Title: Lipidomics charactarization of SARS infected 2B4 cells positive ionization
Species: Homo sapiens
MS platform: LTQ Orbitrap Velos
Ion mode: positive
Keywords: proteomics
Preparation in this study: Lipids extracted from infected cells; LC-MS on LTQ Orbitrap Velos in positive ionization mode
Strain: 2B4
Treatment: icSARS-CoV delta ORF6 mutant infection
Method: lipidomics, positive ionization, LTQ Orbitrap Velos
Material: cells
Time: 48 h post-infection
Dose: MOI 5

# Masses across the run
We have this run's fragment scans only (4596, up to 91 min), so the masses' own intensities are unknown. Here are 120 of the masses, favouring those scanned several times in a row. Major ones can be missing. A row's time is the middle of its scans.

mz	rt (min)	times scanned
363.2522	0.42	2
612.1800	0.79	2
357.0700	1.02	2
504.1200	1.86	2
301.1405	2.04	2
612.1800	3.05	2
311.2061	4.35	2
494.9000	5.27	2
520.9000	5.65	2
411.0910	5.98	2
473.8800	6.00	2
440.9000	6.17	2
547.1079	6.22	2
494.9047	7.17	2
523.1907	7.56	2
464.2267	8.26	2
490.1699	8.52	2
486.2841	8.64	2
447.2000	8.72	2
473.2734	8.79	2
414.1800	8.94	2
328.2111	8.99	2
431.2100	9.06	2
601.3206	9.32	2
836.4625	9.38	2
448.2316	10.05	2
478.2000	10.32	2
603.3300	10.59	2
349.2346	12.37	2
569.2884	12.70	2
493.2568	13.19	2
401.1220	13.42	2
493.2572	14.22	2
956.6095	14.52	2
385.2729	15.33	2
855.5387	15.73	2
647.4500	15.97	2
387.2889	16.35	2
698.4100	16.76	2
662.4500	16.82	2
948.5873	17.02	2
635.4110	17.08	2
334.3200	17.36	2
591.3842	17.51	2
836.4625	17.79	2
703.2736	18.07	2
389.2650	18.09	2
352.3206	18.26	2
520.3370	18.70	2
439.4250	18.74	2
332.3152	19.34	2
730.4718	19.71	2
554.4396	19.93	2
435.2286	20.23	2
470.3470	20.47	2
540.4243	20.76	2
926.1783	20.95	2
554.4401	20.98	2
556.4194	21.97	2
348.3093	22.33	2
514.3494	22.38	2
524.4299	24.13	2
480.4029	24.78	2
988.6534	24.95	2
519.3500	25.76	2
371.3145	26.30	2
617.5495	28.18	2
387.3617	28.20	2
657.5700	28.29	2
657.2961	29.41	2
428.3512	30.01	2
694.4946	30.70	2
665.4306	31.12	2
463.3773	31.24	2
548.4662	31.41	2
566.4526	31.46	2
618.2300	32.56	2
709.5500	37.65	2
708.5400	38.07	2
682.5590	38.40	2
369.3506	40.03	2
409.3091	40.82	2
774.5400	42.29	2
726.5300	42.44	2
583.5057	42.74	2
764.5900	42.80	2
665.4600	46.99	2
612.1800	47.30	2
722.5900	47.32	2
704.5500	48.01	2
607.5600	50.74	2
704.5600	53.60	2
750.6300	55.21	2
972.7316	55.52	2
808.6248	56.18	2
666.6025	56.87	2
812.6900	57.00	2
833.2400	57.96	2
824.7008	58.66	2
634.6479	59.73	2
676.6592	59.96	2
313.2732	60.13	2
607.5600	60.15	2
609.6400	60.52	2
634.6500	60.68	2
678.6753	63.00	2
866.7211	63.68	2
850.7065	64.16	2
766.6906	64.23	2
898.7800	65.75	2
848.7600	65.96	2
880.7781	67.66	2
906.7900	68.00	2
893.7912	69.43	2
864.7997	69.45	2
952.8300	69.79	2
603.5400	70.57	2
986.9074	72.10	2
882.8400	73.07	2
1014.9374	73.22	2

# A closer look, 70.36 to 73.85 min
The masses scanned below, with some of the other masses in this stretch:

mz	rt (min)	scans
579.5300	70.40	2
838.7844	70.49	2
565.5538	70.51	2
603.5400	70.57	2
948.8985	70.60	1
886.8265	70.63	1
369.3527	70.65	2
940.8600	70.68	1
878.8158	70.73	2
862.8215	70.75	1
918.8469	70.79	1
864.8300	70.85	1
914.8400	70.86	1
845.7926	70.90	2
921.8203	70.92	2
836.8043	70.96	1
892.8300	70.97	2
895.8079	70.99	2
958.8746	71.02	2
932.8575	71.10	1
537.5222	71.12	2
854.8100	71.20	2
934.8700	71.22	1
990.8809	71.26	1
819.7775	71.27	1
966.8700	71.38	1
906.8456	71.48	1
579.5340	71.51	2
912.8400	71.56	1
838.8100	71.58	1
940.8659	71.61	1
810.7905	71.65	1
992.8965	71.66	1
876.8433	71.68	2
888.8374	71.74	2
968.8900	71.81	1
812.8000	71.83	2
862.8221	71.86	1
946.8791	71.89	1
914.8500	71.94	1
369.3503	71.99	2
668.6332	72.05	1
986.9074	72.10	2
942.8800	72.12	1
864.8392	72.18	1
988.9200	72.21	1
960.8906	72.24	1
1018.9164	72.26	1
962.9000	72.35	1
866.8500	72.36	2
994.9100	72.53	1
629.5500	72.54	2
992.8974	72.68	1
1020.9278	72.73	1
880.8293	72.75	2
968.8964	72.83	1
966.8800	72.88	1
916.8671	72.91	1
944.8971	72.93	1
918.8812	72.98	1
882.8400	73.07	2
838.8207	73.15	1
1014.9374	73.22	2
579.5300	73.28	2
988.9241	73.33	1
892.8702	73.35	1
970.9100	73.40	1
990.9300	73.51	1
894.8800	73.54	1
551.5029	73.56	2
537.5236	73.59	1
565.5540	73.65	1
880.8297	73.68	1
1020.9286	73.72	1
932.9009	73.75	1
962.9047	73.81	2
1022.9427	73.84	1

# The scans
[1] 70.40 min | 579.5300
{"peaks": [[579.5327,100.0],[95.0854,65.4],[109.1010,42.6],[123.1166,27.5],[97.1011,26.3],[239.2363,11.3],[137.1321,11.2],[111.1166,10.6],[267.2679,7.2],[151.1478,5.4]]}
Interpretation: Best ion formula, uncertain: C37H71O4+.
Annotated peaks: m/z 95.0854 C7H11+ | m/z 97.1011 C7H13+ | m/z 109.1010 C8H13+ | m/z 111.1166 C8H15+ | m/z 123.1166 C9H15+ | m/z 137.1321 C10H17+ | m/z 151.1478 C11H19+ | m/z 239.2363 C16H31O+ | m/z 267.2679 C18H35O+ | m/z 579.5327 C37H71O4+ (precursor)

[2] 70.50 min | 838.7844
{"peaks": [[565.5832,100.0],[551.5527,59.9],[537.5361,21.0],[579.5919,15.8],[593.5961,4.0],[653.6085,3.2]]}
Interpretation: Best ion formula, uncertain: C52H104NO6+. This scan alone may not settle the call.

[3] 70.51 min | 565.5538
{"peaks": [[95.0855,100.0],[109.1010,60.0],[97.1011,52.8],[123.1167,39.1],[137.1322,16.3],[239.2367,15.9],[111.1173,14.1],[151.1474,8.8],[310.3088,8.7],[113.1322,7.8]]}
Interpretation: Ranked ion formulas (unconfirmed): C37H73O3+, score 0.80. The first would be C37H72O3 as [M+H]+. Assuming C37H73O3+: fragments: 239.2367 C16H31O+, 151.1474 C11H19+, 137.1322 C10H17+, 123.1167 C9H15+, 113.1322 C8H17+, 111.1173 C8H15+, 109.1010 C8H13+, 97.1011 C7H13+, 95.0855 C7H11+. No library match.

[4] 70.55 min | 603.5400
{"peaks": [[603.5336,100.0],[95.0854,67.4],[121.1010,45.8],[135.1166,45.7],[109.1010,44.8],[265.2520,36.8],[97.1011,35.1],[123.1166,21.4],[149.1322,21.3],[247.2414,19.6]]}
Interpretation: By mass alone: 149.1322 C11H17+, 135.1166 C10H15+, 123.1166 C9H15+, 121.1010 C9H13+, 109.1010 C8H13+, 97.1011 C7H13+, 95.0854 C7H11+. Ranked ion formulas (unconfirmed): C33H71N4O5+, score 0.12. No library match.

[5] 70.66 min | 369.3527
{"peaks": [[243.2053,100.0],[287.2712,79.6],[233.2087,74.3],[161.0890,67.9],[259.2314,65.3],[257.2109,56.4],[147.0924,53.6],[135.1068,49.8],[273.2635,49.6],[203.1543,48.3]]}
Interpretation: Ion formula C27H45+; adduct and structure open. This scan alone may not settle the call. Some main peaks are unassigned, so the spectrum may be mixed.

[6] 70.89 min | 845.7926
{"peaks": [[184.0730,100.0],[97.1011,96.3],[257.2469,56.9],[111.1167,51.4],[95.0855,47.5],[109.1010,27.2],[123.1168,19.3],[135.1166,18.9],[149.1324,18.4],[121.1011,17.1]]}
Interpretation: By mass alone: 149.1324 C11H17+, 135.1166 C10H15+, 123.1168 C9H15+, 121.1011 C9H13+, 111.1167 C8H15+, 109.1010 C8H13+, 97.1011 C7H13+, 95.0855 C7H11+. No formula scored well. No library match.

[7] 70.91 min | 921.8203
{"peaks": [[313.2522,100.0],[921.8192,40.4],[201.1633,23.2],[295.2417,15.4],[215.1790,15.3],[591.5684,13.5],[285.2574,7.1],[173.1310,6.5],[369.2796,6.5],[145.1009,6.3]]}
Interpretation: By mass alone: 145.1009 C11H13+. No formula scored well. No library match.

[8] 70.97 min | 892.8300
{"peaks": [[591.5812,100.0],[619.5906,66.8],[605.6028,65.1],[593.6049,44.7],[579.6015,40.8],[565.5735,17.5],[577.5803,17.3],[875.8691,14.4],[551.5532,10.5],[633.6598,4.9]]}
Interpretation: Best ion formula, uncertain: C56H110NO6+.

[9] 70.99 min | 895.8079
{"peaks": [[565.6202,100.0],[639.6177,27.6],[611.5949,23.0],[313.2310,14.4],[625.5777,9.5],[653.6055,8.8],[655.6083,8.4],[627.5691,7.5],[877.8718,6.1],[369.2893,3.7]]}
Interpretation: Ion formula C59H107O5+; adduct and structure open. This scan alone may not settle the call. Some main peaks are unassigned, so the spectrum may be mixed.

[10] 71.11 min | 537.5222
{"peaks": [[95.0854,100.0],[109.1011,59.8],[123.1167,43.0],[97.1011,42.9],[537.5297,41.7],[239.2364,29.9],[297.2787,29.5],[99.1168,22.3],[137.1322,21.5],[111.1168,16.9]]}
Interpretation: Ranked ion formulas (unconfirmed): C35H69O3+, score 0.66. The first would be C35H68O3 as [M+H]+. Assuming C35H69O3+: fragment formulas: 297.2787 C19H37O2+, 239.2364 C16H31O+, 137.1322 C10H17+, 123.1167 C9H15+, 111.1168 C8H15+, 109.1011 C8H13+, 99.1168 C7H15+, 97.1011 C7H13+, 95.0854 C7H11+. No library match.

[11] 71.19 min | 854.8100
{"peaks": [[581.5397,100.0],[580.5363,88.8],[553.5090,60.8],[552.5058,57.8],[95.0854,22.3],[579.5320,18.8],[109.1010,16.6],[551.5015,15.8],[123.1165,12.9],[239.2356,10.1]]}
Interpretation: By mass alone: 123.1165 C9H15+, 109.1010 C8H13+, 95.0854 C7H11+. No formula scored well. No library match.

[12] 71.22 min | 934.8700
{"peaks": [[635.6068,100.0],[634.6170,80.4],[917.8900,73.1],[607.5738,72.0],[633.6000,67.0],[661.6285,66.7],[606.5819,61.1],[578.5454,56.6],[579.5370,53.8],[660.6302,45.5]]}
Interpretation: Best ion formula, uncertain: C59H114NO6+. What was isolated is the M+2 isotope of that ion.

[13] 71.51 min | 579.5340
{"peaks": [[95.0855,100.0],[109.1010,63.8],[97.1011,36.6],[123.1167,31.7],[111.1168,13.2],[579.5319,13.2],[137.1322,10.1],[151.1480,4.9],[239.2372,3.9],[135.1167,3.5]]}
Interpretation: Best ion formula, uncertain: C37H71O4+.
Annotated peaks: m/z 95.0855 C7H11+ | m/z 97.1011 C7H13+ | m/z 109.1010 C8H13+ | m/z 111.1168 C8H15+ | m/z 123.1167 C9H15+ | m/z 137.1322 C10H17+ | m/z 151.1480 C11H19+ | m/z 579.5319 C37H71O4+ (precursor)

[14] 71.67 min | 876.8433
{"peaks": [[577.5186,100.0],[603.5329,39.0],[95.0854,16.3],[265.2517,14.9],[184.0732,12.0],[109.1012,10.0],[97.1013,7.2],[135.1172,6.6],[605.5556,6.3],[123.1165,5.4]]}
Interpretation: By mass alone: 135.1172 C10H15+, 123.1165 C9H15+, 109.1012 C8H13+, 97.1013 C7H13+, 95.0854 C7H11+. No formula scored well. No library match.

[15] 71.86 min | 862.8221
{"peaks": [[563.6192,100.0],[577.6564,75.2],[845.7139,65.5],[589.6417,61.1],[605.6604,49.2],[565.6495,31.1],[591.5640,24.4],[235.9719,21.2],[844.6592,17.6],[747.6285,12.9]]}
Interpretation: Best ion formula, uncertain: C55H108NO5+. This scan alone may not settle the call.

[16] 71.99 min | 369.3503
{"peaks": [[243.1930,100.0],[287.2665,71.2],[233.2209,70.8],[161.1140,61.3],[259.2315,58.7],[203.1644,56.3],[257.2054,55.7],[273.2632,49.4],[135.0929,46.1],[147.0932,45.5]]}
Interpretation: Ion formula C27H45+; adduct and structure open. This scan alone may not settle the call. Some main peaks are unassigned, so the spectrum may be mixed.

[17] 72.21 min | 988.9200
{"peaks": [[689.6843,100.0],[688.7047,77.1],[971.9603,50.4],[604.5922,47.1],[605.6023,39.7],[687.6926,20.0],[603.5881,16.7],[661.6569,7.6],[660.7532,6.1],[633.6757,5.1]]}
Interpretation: Best ion formula, uncertain: C63H120NO6+. What was isolated is the M+2 isotope of that ion.

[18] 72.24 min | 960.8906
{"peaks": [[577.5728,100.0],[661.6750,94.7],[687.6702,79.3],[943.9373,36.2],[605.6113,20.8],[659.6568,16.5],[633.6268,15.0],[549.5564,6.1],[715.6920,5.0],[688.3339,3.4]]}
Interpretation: Ion formula C61H118NO6+; adduct and structure open. This scan alone may not settle the call.

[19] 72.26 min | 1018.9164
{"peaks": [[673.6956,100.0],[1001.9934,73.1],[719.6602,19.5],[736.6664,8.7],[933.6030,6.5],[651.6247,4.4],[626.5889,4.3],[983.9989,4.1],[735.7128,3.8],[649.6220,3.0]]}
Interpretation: Best ion formula, uncertain: C67H120NO5+. Another ion of the same compound would help confirm this.

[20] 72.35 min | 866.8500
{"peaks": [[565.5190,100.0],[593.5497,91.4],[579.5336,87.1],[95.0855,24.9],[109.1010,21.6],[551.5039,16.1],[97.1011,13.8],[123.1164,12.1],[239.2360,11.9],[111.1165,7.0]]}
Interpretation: Best ion formula, uncertain: C55H112NO5+. This scan alone may not settle the call. Some main peaks are unassigned, so the spectrum may be mixed.

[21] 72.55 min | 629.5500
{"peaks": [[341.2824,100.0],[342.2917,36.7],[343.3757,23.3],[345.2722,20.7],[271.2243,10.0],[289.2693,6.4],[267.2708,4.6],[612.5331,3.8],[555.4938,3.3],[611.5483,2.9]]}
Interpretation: Best ion formula, uncertain: C41H73O4+.
Annotated peaks: m/z 341.2824 C24H37O+ | m/z 342.2917 C24H38O+•

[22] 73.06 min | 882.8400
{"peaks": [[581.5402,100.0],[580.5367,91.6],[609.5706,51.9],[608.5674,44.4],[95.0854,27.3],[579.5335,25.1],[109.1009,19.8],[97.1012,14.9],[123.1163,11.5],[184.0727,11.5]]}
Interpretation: By mass alone: 123.1163 C9H15+, 109.1009 C8H13+, 97.1012 C7H13+, 95.0854 C7H11+. No formula scored well. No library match.

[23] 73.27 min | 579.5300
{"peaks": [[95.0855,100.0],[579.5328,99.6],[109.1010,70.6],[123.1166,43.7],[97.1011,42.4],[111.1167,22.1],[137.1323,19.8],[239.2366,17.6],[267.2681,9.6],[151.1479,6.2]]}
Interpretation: Best ion formula, uncertain: C37H71O4+.
Annotated peaks: m/z 95.0855 C7H11+ | m/z 97.1011 C7H13+ | m/z 109.1010 C8H13+ | m/z 111.1167 C8H15+ | m/z 123.1166 C9H15+ | m/z 137.1323 C10H17+ | m/z 151.1479 C11H19+ | m/z 239.2366 C16H31O+ | m/z 267.2681 C18H35O+ | m/z 579.5328 C37H71O4+ (precursor)

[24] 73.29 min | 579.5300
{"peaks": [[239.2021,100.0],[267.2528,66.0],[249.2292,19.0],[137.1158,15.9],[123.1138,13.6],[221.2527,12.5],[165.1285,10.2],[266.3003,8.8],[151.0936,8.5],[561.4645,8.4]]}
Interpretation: Ion formula C37H71O4+; adduct and structure open. This scan alone may not settle the call.

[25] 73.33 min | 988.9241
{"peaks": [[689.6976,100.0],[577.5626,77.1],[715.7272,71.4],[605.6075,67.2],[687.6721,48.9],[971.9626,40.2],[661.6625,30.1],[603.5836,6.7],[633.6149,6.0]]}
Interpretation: Best ion formula, uncertain: C63H122NO6+. This scan alone may not settle the call.

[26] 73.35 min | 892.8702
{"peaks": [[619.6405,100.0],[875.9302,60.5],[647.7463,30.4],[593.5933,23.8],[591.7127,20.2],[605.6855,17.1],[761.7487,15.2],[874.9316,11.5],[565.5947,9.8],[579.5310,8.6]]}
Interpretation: Best ion formula, uncertain: C57H114NO5+. This scan alone may not settle the call.

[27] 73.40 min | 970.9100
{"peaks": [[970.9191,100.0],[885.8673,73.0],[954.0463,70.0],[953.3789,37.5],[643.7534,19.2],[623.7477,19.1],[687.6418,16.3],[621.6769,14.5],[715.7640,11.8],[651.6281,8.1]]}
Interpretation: Best ion formula, uncertain: C63H120NO5+. This scan alone may not settle the call.

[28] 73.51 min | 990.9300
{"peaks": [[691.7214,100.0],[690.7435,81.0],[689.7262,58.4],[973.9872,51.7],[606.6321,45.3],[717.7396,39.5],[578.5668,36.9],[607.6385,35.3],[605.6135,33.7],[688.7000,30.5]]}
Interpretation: Best ion formula, uncertain: C63H122NO6+. What was isolated is the M+2 isotope of that ion.

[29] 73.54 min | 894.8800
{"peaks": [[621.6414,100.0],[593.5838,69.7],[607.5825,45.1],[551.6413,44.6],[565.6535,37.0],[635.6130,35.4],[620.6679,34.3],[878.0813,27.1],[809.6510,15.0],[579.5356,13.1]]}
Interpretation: Best ion formula, uncertain: C57H116NO5+.

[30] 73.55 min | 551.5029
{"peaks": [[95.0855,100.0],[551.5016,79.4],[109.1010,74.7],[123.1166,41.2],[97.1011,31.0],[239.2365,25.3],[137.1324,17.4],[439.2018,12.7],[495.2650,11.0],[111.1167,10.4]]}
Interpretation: Ion formula C35H67O4+; adduct and structure open.
Annotated peaks: m/z 95.0855 C7H11+ | m/z 97.1011 C7H13+ | m/z 109.1010 C8H13+ | m/z 111.1167 C8H15+ | m/z 123.1166 C9H15+ | m/z 137.1324 C10H17+ | m/z 239.2365 C16H31O+ | m/z 551.5016 C35H67O4+ (precursor)

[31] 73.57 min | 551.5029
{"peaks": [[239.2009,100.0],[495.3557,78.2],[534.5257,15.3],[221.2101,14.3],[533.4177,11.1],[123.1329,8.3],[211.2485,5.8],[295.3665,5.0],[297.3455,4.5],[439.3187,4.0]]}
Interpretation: Ion formula C35H67O4+; adduct and structure open. This scan alone may not settle the call.

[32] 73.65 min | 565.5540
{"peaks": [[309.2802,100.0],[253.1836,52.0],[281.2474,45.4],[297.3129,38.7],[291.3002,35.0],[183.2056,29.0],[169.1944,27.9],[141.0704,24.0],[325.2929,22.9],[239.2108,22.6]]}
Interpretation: By mass alone: 169.1944 C12H25+, 141.0704 C11H9+. No formula scored well. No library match.

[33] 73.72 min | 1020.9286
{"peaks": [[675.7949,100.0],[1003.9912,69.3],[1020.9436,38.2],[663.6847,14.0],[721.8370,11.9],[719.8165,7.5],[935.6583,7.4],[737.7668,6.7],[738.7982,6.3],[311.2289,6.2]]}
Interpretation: Best ion formula, uncertain: C67H122NO5+. Another ion of the same compound would help confirm this.

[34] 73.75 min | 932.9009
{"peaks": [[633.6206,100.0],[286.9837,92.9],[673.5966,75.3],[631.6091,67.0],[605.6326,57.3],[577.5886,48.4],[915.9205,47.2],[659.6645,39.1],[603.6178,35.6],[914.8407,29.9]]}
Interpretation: Best ion formula, uncertain: C60H118NO5+. This scan alone may not settle the call.

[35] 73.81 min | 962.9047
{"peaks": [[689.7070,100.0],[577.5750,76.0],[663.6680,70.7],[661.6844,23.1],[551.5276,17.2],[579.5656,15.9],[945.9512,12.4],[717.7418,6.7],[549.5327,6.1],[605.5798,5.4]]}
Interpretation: Best ion formula, uncertain: C61H120NO6+. This scan alone may not settle the call.

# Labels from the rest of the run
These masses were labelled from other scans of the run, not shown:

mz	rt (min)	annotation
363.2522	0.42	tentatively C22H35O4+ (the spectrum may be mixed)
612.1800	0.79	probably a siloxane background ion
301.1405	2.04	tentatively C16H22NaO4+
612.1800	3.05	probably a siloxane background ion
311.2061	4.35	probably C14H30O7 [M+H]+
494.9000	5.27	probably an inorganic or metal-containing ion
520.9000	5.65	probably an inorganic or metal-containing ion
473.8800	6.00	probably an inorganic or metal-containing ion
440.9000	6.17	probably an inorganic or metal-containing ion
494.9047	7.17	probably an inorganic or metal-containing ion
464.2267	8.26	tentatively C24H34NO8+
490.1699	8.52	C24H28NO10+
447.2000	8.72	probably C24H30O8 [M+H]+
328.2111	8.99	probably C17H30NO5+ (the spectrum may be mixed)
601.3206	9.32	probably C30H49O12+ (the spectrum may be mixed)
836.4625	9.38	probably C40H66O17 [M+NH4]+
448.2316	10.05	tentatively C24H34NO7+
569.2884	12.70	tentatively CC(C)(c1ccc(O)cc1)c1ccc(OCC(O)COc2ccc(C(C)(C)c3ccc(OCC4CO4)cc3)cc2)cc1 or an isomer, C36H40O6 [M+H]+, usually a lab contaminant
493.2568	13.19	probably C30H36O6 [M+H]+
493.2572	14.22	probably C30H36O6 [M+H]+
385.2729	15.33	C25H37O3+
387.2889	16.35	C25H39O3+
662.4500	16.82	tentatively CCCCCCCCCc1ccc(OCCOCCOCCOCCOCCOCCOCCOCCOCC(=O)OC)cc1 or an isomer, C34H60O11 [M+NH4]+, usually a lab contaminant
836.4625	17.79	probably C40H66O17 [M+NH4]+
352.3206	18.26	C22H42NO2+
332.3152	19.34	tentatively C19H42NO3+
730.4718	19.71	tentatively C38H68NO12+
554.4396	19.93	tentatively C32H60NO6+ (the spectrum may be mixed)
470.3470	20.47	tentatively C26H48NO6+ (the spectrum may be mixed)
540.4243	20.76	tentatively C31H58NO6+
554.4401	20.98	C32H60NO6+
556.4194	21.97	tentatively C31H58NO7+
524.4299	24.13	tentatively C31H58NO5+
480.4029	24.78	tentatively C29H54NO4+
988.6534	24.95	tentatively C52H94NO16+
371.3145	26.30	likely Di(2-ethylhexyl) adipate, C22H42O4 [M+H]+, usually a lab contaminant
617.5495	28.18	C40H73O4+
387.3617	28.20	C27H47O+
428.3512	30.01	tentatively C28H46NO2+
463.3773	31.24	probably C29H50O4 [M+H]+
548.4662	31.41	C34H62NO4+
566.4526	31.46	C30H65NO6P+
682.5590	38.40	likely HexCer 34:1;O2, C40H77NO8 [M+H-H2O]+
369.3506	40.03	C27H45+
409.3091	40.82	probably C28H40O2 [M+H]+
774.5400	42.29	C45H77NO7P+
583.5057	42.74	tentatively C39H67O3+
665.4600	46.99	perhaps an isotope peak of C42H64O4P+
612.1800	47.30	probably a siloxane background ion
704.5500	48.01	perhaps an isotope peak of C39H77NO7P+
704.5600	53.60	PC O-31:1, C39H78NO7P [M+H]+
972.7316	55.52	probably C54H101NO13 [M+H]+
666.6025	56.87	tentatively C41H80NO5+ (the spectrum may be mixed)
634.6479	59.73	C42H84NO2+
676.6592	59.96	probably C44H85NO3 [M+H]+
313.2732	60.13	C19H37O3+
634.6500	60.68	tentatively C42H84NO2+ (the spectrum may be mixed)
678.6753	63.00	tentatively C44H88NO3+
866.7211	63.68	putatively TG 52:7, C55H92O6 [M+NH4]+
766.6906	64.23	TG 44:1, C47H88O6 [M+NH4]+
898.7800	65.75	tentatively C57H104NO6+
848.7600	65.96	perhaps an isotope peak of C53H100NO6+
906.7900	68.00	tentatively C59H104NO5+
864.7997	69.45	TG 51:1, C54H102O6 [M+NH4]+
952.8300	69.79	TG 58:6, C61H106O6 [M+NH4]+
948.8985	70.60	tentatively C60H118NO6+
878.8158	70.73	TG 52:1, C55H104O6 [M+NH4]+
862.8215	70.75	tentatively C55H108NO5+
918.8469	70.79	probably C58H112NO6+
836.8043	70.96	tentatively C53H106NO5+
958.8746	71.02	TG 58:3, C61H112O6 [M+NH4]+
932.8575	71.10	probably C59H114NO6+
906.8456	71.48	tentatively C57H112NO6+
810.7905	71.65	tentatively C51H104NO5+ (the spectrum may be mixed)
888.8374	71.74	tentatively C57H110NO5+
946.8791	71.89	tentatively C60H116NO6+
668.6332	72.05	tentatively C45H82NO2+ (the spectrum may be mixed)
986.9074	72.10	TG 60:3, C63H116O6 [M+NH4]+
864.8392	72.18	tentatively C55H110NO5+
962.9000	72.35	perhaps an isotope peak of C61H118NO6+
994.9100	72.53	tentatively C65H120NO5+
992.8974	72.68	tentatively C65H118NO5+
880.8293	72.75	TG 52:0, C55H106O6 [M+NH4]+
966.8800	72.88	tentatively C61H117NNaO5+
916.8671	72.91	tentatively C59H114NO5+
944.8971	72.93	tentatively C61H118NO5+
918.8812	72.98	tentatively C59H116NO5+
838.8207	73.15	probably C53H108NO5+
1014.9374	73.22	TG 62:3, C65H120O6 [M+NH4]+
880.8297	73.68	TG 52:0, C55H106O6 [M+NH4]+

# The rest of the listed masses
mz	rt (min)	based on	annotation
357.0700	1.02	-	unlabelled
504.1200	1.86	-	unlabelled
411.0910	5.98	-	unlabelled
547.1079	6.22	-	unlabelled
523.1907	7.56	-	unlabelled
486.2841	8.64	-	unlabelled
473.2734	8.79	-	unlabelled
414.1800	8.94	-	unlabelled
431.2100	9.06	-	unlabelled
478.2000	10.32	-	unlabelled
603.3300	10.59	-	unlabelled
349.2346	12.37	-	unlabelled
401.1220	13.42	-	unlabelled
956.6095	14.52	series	likely an ethoxylated polymer, in a series with steps of C2H4O
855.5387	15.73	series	likely an ethoxylated polymer, in a series with steps of C2H4O
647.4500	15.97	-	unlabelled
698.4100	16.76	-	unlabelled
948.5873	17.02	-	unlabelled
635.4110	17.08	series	likely an ethoxylated polymer, in a series with steps of C2H4O
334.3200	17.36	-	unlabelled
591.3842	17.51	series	likely an ethoxylated polymer, in a series with steps of C2H4O
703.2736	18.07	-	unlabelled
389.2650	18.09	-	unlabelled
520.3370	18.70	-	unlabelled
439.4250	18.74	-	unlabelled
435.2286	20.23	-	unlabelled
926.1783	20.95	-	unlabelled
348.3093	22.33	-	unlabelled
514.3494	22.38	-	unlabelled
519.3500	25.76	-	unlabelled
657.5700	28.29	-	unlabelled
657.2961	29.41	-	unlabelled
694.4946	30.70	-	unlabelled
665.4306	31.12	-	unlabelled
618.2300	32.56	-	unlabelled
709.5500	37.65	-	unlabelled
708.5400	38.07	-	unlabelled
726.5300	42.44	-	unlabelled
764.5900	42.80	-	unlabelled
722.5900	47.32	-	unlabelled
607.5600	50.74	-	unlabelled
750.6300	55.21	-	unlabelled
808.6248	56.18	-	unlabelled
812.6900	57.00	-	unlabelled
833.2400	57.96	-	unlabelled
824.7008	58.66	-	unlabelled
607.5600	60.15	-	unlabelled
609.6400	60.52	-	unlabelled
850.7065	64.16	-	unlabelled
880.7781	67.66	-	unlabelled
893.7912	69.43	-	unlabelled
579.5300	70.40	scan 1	tentatively C37H71O4+
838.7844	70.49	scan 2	tentatively C52H104NO6+
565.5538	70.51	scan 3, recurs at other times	unlabelled (perhaps background, or a peak's tail)
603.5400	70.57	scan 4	unlabelled
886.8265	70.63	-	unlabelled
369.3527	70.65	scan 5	probably C27H45+ (the spectrum may be mixed)
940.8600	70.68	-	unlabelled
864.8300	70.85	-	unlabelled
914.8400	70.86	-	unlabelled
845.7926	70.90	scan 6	unlabelled
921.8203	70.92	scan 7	unlabelled
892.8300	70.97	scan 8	tentatively C56H110NO6+
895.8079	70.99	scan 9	probably C59H107O5+ (the spectrum may be mixed)
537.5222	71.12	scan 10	unlabelled
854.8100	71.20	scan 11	unlabelled
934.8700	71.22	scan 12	perhaps an isotope peak of C59H114NO6+
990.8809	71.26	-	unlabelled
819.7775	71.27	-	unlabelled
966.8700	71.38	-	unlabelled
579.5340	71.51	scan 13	tentatively C37H71O4+
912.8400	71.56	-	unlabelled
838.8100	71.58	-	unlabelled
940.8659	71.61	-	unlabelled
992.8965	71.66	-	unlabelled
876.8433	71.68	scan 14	unlabelled
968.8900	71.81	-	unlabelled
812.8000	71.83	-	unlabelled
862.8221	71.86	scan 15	tentatively C55H108NO5+
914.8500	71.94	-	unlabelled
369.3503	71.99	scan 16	probably C27H45+ (the spectrum may be mixed)
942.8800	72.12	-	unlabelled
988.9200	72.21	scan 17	perhaps an isotope peak of C63H120NO6+
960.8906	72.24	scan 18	probably C61H118NO6+
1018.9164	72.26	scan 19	tentatively C67H120NO5+
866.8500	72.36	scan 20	tentatively C55H112NO5+ (the spectrum may be mixed)
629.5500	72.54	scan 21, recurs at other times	tentatively C41H73O4+ (perhaps background, or a peak's tail)
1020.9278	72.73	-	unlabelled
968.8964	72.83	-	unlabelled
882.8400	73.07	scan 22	unlabelled
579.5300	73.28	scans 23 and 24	tentatively C37H71O4+
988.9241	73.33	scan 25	tentatively C63H122NO6+
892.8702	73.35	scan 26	tentatively C57H114NO5+
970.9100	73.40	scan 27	tentatively C63H120NO5+
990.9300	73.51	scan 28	perhaps an isotope peak of C63H122NO6+
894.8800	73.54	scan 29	tentatively C57H116NO5+
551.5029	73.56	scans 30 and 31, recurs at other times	C35H67O4+ (perhaps background, or a peak's tail)
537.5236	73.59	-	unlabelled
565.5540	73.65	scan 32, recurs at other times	unlabelled (perhaps background, or a peak's tail)
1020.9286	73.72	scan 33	tentatively C67H122NO5+
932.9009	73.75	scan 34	tentatively C60H118NO5+
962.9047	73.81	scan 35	tentatively C61H120NO6+
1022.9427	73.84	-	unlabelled